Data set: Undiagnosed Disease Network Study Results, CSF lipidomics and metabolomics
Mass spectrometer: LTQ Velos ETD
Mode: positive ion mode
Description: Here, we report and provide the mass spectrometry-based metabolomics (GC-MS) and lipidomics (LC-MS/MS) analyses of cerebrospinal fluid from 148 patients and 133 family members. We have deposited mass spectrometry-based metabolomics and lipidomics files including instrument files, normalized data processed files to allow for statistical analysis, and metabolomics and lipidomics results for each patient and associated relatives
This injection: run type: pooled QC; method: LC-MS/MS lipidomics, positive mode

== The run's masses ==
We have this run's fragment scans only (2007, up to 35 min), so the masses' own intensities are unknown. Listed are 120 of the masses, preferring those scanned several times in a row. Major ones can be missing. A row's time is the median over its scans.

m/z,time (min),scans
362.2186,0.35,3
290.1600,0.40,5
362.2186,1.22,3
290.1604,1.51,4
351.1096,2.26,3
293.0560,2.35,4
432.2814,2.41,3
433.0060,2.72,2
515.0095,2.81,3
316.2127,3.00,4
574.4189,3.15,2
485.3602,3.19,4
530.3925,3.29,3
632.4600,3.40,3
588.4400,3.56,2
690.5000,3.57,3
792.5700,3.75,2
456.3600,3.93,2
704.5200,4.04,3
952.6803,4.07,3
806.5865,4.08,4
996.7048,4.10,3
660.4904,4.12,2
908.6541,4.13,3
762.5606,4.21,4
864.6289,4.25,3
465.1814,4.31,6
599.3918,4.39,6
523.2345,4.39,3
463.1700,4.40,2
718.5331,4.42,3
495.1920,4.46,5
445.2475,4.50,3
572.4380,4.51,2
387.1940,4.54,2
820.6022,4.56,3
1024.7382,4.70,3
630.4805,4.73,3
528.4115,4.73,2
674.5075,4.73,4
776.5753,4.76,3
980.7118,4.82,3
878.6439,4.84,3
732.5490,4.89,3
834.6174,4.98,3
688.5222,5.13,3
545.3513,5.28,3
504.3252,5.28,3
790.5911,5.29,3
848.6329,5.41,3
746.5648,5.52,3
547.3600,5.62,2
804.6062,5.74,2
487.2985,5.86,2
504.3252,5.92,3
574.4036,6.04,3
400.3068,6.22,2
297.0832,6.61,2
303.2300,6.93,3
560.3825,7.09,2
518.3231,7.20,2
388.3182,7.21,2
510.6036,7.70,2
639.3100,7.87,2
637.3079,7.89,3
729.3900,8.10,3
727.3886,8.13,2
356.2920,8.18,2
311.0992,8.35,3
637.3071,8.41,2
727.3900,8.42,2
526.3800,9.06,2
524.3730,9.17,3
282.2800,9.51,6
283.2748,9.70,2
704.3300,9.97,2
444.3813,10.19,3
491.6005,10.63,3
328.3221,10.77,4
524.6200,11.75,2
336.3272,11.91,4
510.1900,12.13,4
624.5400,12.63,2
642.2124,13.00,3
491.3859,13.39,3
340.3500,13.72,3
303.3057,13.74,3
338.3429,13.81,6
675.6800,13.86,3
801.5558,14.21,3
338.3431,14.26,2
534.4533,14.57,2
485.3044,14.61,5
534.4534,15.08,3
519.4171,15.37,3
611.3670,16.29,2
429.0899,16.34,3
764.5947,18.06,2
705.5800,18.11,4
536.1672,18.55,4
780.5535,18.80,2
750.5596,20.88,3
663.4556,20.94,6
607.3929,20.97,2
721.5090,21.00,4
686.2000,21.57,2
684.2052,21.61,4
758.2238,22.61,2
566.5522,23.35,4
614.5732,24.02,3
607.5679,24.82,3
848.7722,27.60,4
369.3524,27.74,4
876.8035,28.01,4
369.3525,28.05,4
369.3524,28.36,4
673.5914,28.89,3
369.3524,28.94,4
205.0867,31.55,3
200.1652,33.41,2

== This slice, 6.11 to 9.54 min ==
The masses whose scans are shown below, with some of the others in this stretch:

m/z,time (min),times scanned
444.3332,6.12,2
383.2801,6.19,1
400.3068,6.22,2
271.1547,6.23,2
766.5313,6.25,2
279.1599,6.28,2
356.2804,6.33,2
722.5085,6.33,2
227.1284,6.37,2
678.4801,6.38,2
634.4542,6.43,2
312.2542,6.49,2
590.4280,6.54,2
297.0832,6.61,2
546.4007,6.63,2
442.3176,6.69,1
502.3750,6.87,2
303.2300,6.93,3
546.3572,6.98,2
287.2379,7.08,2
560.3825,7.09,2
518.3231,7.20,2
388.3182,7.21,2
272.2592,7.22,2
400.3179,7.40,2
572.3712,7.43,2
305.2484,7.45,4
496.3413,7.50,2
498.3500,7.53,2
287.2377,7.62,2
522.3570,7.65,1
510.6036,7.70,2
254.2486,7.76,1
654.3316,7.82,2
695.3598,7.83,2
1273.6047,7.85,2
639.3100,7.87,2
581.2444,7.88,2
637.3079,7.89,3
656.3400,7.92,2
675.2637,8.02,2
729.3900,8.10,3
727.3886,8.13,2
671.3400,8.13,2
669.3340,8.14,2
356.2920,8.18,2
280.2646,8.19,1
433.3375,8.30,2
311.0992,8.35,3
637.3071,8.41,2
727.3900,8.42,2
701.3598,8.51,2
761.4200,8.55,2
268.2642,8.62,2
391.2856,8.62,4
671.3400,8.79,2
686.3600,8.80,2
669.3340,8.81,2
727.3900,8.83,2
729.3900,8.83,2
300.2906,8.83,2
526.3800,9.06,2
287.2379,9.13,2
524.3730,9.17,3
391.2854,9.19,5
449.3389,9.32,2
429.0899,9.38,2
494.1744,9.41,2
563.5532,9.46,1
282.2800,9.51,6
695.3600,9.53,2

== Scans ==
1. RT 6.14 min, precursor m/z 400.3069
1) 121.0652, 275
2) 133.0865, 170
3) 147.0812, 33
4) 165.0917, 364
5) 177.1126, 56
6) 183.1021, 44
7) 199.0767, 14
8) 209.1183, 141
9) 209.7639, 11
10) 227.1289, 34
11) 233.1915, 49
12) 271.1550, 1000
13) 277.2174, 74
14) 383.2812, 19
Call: Assigned ions: 271.1550 C14H23O5+, 165.0917 C10H13O2+. The ion is C22H42NO5+. (p = 1.00)

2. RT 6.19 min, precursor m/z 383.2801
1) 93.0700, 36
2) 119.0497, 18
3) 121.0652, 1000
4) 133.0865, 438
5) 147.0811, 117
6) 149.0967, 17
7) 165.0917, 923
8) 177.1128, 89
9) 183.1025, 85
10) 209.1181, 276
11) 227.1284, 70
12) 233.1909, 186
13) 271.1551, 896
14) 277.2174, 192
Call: Fragment formulas: 277.2174 C18H29O2+, 271.1551 C14H23O5+, 233.1909 C16H25O+, 209.1181 C12H17O3+, 165.0917 C10H13O2+, 121.0652 C8H9O+. Likely Triton X-45(n=4), CC(C)(C)CC(C)(C)c1ccc(OCCOCCOCCOCCO)cc1 (C22H38O5, [M+H]+). (p = 0.75). Likely class: Benzene and substituted derivatives.
Chance of each structure for C22H38O5 [M+H]+:
Triton X-45(n=4), CC(C)(C)CC(C)(C)c1ccc(OCCOCCOCCOCCO)cc1, p=0.75
something else, p=0.25

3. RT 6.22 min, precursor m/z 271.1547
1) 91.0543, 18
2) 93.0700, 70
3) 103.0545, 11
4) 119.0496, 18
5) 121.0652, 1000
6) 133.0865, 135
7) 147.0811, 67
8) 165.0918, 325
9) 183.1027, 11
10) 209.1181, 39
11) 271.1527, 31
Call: Peaks explained: 165.0918 C10H13O2+, 133.0865 C6H13O3+, 121.0652 C8H9O+. The ion is C14H23O5+. (p = 1.00) Likely class: Phenol ethers.

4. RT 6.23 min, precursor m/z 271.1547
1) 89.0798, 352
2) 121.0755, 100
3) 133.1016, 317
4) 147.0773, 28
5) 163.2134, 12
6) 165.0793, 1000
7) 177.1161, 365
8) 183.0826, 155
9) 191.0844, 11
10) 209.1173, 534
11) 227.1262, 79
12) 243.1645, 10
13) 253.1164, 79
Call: The ion is C14H23O5+. A better scan would help confirm this. Much of the strong signal is not assigned to this ion.

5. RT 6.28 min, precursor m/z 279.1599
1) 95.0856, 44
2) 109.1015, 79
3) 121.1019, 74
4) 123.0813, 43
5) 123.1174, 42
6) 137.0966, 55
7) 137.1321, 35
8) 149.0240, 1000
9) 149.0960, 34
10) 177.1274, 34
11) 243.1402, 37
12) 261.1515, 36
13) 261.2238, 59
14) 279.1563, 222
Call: Assigned product ions: 149.0240 C8H5O3+, 137.0966 C9H13O+, 121.1019 C9H13+, 109.1015 C8H13+. Ion C16H23O4+, likely [M+H]+ of C16H22O4; structure open. (p = 0.94) Likely class: Benzene and substituted derivatives.

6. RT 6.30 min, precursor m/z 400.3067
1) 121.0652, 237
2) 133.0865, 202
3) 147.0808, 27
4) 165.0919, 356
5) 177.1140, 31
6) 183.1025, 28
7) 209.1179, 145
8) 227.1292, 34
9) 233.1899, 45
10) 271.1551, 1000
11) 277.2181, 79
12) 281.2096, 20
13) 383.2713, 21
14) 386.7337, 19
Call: Elutes with scan 2, and the two masses fit one molecule, C22H38O5, as [M+H]+ there and [M+NH4]+ here. Assigned ions: 271.1551 C14H23O5+, 165.0919 C10H13O2+, 121.0652 C8H9O+. Tentatively Triton X-45(n=4), CC(C)(C)CC(C)(C)c1ccc(OCCOCCOCCOCCO)cc1 (C22H38O5, [M+NH4]+). (p = 0.62).
Chance of each structure for C22H38O5 [M+NH4]+:
Triton X-45(n=4), CC(C)(C)CC(C)(C)c1ccc(OCCOCCOCCOCCO)cc1, p=0.62
CCCCCC(C)(C)c1ccc(OCCOCCOCCOCCO)cc1, p=0.04
something else, p=0.34

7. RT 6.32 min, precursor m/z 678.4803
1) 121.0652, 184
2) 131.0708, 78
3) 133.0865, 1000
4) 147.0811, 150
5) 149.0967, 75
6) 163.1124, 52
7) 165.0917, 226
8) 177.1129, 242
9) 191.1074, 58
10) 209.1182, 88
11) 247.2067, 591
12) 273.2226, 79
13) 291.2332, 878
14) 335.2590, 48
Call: Fragments: 291.2332 C19H31O2+, 247.2067 C17H27O+, 177.1129 C8H17O4+, 133.0865 C6H13O3+. [M+NH4]+ of C35H64O11; a weak lead is CCCCCCCCCc1ccc(OCCOCCOCCOCCOCCOCCOCCOCCOCCOCCO)cc1 or something close to it. (p = 0.53). Likely class: Phenol ethers.
Chance of each structure for C35H64O11 [M+NH4]+:
CCCCCCCCCc1ccc(OCCOCCOCCOCCOCCOCCOCCOCCOCCOCCO)cc1, p=0.34
CC(C)CC(C)CC(C)c1ccc(OCCOCCOCCOCCOCCOCCOCCOCCOCCOCCO)cc1, p=0.06
CCC(C)CCC(CC)c1ccc(OCCOCCOCCOCCOCCOCCOCCOCCOCCOCCO)cc1, p=0.06
CCCCCCC(C)(C)c1ccc(OCCOCCOCCOCCOCCOCCOCCOCCOCCOCCO)cc1, p=0.04
CC(C)CCCCCCc1ccc(OCCOCCOCCOCCOCCOCCOCCOCCOCCOCCO)cc1, p=0.03
something else, p=0.47

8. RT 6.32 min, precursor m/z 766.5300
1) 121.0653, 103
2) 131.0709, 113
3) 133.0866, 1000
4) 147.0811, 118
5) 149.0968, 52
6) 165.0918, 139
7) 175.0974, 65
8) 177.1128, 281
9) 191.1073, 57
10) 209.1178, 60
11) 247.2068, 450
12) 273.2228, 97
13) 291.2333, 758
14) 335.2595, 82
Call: Fragment formulas: 291.2333 C19H31O2+, 247.2068 C17H27O+, 177.1128 C8H17O4+, 165.0918 C10H13O2+, 147.0811 C10H11O+, 133.0866 C6H13O3+. [M+NH4]+ of C39H72O13; a weak lead is CCCCCCCCCc1ccc(OCCOCCOCCOCCOCCOCCOCCOCCOCCOCCOCCOCCO)cc1 or something close to it. (p = 0.53). Likely class: Phenol ethers.
Chance of each structure for C39H72O13 [M+NH4]+:
CCCCCCCCCc1ccc(OCCOCCOCCOCCOCCOCCOCCOCCOCCOCCOCCOCCO)cc1, p=0.36
CCC(C)CCC(CC)c1ccc(OCCOCCOCCOCCOCCOCCOCCOCCOCCOCCOCCOCCO)cc1, p=0.04
CCCCCCC(C)(C)c1ccc(OCCOCCOCCOCCOCCOCCOCCOCCOCCOCCOCCOCCO)cc1, p=0.03
something else, p=0.57

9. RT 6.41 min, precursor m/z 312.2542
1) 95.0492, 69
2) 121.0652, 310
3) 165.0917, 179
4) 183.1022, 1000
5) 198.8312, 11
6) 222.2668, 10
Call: Fragment formulas: 183.1022 C10H15O3+, 165.0917 C10H13O2+, 121.0652 C8H9O+. Tentatively NP-40, CC(C)(C)CC(C)(C)c1ccc(OCCOCCO)cc1 (C18H30O3, [M+NH4]+). (p = 0.55).
Chance of each structure for C18H30O3 [M+NH4]+:
NP-40, CC(C)(C)CC(C)(C)c1ccc(OCCOCCO)cc1, p=0.55
something else, p=0.45

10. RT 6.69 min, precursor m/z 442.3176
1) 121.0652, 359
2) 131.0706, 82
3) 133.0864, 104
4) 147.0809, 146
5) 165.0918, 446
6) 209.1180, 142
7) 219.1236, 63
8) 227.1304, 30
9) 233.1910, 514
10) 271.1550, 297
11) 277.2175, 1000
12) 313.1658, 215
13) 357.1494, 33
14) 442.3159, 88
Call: Fragments: 277.2175 C18H29O2+, 233.1910 C16H25O+, 165.0918 C10H13O2+. Ion C24H44NO6+, likely [M+NH4]+ of C24H40O6; structure open. (p = 0.97) Likely class: Benzene and substituted derivatives.

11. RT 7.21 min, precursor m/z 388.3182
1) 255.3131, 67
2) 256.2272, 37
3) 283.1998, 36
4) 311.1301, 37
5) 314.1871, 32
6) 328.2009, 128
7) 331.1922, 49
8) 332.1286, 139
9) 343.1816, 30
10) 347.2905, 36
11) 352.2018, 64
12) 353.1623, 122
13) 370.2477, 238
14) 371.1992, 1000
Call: Tentative composition C20H42N3O4+. This ion alone may not settle the call. Much of the strong signal is not assigned to this ion.

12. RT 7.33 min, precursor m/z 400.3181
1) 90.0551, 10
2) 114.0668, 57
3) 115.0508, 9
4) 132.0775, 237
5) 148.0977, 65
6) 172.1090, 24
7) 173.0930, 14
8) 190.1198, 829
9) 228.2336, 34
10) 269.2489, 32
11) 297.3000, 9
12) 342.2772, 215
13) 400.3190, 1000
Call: Formula candidates: C21H42N3O4+ 0.86. If right, neutral C21H41N3O4, [M+H]+. Assuming C21H42N3O4+: fragments: 342.2772 C18H36N3O3+, 228.2336 C14H30NO+, 190.1198 C7H16N3O3+, 148.0977 C6H14NO3+, 132.0775 C4H10N3O2+, 114.0668 C4H8N3O+.

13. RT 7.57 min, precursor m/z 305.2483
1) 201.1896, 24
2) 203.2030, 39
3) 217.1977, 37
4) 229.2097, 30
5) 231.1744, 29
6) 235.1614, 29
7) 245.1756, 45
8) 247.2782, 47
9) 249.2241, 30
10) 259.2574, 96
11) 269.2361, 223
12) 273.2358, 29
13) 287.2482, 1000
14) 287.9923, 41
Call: Tentative composition C20H33O2+. Much of the strong signal is not assigned to this ion.

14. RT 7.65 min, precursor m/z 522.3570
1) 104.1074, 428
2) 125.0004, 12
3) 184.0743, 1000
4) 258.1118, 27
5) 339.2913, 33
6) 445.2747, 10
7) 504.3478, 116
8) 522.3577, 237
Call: Fragments: 504.3478 C26H51NO6P+, 184.0743 C5H15NO4P+, 104.1074 C5H14NO+. Fragments are those of a lysophosphatidylcholine. Mass fits LPC 18:1, C26H52NO7P, as [M+H]+.

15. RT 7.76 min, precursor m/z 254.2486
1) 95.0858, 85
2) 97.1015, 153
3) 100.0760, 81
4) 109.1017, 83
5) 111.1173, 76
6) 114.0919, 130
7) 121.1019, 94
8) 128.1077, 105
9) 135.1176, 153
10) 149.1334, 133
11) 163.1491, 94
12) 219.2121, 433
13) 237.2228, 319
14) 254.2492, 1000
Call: Fragments: 237.2228 C16H29O+, 219.2121 C16H27+, 135.1176 C10H15+, 128.1077 C7H14NO+, 114.0919 C6H12NO+, 97.1015 C7H13+. Ion C16H32NO+, likely [M+H]+ of C16H31NO; structure open. (p = 0.91) Likely class: Fatty Acyls.

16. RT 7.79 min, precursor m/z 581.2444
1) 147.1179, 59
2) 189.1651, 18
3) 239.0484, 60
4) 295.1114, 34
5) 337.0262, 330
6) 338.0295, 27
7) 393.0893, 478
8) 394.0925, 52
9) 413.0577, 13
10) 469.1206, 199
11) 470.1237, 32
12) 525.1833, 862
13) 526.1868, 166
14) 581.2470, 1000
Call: Precursor loses C4H8 to 525.1833. By mass alone: 147.1179 C11H15+. Formula candidates: C30H37N4O6S+ 0.09.

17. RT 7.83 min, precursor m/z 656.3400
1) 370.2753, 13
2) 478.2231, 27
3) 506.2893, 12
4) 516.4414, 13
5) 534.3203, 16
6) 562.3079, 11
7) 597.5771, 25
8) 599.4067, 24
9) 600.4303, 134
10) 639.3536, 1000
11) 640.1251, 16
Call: Tentative composition C33H54NO8P2+. What was isolated is the M+2 isotope of that ion.

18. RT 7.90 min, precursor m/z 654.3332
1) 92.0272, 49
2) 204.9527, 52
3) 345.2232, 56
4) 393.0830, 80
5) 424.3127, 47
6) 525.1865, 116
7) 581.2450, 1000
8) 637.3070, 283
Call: Precursor loses NH3 to 637.3070. Fragment formulas: 637.3070 C33H51O8P2+, 581.2450 C29H43O8P2+, 345.2232 C25H29O+. Tentative composition C33H54NO8P2+. (p = 0.58).
Chance of each structure for C33H50O8P2 [M+NH4]+:
CC(C)(C)c1ccc(OP2(=O)OCC3(CO2)COP(=O)(Oc2ccc(C(C)(C)C)cc2C(C)(C)C)OC3)c(C(C)(C)C)c1, p=0.33
something else, p=0.67

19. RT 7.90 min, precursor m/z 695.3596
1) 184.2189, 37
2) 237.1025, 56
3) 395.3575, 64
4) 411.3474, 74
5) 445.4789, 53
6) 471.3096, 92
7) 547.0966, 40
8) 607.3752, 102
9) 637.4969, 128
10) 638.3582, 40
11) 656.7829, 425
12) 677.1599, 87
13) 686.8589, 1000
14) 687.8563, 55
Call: Tentative composition C35H57N2O8P2+. This ion alone may not settle the call. Much of the strong signal is not assigned to this ion.

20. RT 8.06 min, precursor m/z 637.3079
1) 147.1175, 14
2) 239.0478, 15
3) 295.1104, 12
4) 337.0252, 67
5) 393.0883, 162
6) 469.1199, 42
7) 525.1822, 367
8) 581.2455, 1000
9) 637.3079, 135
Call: Precursor loses C4H8 to 581.2455. Tentative composition C33H51O8P2+. This ion alone may not settle the call. (p = 0.75)

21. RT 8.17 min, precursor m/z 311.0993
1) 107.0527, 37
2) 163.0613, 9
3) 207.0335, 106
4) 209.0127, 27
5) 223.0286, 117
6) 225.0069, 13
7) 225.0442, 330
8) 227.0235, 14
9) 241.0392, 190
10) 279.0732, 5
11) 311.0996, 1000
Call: Likely siloxane background ion. (p = 0.95)

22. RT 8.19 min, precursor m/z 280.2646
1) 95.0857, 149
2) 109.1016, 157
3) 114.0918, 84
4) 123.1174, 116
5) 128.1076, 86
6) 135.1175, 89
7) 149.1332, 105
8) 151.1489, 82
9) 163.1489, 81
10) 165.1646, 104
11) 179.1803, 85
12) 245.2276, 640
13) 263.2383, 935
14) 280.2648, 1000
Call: Peaks explained: 263.2383 C18H31O+, 245.2276 C18H29+, 109.1016 C8H13+, 95.0857 C7H11+. The ion is C18H34NO+. (p = 1.00)

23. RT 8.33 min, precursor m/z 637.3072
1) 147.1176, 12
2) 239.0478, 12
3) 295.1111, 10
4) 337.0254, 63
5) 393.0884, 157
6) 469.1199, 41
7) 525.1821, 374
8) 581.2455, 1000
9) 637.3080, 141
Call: Precursor loses C4H8 to 581.2455. Formula candidates: C27H50NaO15+ 0.26.

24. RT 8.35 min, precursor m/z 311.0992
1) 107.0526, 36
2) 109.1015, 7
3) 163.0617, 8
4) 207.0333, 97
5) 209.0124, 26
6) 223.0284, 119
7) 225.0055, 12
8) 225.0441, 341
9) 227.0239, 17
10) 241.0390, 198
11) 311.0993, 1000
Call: Likely siloxane background ion. (p = 0.95)

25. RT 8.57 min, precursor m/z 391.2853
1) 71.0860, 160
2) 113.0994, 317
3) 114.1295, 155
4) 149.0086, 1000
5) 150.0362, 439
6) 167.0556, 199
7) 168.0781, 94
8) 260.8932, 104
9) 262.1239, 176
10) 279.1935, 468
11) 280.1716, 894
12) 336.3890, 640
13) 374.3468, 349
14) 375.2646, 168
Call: Tentative composition C24H39O4+. Much of the strong signal is not assigned to this ion.

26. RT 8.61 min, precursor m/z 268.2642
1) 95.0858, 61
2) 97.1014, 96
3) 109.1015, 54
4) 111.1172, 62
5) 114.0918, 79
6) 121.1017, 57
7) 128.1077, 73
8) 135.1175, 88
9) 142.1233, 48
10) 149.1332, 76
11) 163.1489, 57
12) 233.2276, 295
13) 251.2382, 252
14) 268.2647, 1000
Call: Precursor loses NH3 to 251.2382, H2O + NH3 to 233.2276. Fragment formulas: 251.2382 C17H31O+, 233.2276 C17H29+, 97.1014 C7H13+. Tentatively the lipid FA 17:1 amide (C17H33NO, [M+H]+). (p = 0.58)

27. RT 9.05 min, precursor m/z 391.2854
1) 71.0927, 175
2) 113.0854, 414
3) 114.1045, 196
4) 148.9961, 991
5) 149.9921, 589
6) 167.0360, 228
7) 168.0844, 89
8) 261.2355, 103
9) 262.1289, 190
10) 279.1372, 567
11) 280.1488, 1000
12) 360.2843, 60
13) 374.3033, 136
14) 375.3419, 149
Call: Tentative composition C24H39O4+. Much of the strong signal is not assigned to this ion.

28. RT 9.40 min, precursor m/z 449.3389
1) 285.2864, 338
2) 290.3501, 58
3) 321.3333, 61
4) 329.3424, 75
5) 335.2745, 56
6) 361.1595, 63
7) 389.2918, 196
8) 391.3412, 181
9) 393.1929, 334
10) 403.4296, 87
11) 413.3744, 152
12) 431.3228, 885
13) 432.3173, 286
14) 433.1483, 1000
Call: Tentative composition C26H45N2O4+.

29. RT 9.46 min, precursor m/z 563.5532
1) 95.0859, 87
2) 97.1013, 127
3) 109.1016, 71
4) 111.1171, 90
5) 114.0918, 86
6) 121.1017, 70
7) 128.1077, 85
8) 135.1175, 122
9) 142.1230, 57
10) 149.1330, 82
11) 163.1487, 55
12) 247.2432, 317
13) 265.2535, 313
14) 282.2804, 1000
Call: Assigned ions: 282.2804 C18H36NO+, 265.2535 C18H33O+, 247.2432 C18H31+, 97.1013 C7H13+. The ion is C36H71N2O2+. (p = 1.00) Likely class: Fatty Acyls.

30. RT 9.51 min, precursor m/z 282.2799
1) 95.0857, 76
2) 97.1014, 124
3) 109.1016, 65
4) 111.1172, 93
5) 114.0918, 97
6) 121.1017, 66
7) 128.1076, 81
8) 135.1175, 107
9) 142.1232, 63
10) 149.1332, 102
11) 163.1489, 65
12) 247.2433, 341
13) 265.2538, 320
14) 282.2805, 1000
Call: The ion is C18H36NO+. (p = 1.00) Likely class: Fatty Acyls.

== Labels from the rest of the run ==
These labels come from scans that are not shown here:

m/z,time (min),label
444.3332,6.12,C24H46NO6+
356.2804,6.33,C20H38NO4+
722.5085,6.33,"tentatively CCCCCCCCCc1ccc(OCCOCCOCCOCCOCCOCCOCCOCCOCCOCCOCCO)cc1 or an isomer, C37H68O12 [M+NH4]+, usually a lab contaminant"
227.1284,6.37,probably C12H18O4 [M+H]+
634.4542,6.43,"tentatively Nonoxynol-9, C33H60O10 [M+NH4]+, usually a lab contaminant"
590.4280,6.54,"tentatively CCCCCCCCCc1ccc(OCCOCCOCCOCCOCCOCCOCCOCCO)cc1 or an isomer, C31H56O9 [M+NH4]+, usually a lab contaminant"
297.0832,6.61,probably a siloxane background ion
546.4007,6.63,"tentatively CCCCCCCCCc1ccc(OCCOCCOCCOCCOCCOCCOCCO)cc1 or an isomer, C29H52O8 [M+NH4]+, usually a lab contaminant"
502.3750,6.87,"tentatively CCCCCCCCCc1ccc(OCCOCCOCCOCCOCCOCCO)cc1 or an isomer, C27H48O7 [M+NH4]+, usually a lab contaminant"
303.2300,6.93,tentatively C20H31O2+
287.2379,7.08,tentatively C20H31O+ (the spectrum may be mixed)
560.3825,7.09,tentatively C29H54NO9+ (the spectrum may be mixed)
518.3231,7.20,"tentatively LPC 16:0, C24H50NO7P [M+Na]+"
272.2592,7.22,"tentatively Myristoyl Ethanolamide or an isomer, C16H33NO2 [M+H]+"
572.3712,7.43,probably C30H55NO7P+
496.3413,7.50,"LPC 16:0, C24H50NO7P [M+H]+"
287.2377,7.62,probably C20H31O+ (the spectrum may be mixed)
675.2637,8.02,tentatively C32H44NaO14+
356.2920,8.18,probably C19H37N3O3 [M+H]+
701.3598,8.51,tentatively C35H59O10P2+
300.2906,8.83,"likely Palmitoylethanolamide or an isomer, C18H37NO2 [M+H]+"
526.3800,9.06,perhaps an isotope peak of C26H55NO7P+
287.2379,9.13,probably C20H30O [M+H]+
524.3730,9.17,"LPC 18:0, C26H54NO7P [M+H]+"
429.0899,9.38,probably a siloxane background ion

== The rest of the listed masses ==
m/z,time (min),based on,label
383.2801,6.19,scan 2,"likely Triton X-45(n=4), C22H38O5 [M+H]+, usually a lab contaminant"
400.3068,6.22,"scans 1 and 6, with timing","probably [M+NH4]+ of the molecule that gives 383.2801 (likely Triton X-45(n=4)), usually a lab contaminant"
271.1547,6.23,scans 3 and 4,C14H23O5+
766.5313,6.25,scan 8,"tentatively CCCCCCCCCc1ccc(OCCOCCOCCOCCOCCOCCOCCOCCOCCOCCOCCOCCO)cc1 or an isomer, C39H72O13 [M+NH4]+, usually a lab contaminant"
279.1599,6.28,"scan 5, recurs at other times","probably C16H22O4 [M+H]+ (perhaps background, or a peak's tail)"
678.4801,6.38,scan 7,"tentatively CCCCCCCCCc1ccc(OCCOCCOCCOCCOCCOCCOCCOCCOCCOCCO)cc1 or an isomer, C35H64O11 [M+NH4]+, usually a lab contaminant"
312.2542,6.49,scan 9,"tentatively NP-40, C18H30O3 [M+NH4]+, usually a lab contaminant"
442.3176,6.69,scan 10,probably C24H40O6 [M+NH4]+
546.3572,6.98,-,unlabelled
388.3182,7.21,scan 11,tentatively C20H42N3O4+ (the spectrum may be mixed)
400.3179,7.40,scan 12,unlabelled
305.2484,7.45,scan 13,tentatively C20H33O2+ (the spectrum may be mixed)
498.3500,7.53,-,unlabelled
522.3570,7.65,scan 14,"LPC 18:1, C26H52NO7P [M+H]+"
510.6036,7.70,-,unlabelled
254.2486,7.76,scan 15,probably C16H31NO [M+H]+
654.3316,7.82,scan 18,tentatively C33H54NO8P2+
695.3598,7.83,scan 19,tentatively C35H57N2O8P2+ (the spectrum may be mixed)
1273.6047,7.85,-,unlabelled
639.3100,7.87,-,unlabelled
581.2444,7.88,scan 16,unlabelled
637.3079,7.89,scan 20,tentatively C33H51O8P2+
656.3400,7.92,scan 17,perhaps an isotope peak of C33H54NO8P2+
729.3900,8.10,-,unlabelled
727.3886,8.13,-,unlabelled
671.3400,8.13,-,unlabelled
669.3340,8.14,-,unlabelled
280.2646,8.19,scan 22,C18H34NO+
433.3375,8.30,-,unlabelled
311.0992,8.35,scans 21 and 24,probably a siloxane background ion
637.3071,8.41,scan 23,unlabelled
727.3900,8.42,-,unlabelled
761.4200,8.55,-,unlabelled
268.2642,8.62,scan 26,"tentatively FA 17:1 amide, C17H33NO [M+H]+, usually a lab contaminant"
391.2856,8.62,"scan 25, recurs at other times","tentatively C24H39O4+ (the spectrum may be mixed) (perhaps background, or a peak's tail)"
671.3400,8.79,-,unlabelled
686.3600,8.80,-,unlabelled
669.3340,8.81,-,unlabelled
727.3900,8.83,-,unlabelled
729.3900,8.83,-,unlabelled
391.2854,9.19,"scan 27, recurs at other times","tentatively C24H39O4+ (the spectrum may be mixed) (perhaps background, or a peak's tail)"
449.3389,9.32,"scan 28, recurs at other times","tentatively C26H45N2O4+ (perhaps background, or a peak's tail)"
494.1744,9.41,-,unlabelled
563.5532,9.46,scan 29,C36H71N2O2+
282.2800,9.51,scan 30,C18H36NO+
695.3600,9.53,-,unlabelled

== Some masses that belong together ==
- At 6.19 min, 2 masses probably come from one molecule, likely Triton X-45(n=4) (C22H38O5), usually a lab contaminant: 383.2801 [M+H]+ and 400.3068 [M+NH4]+.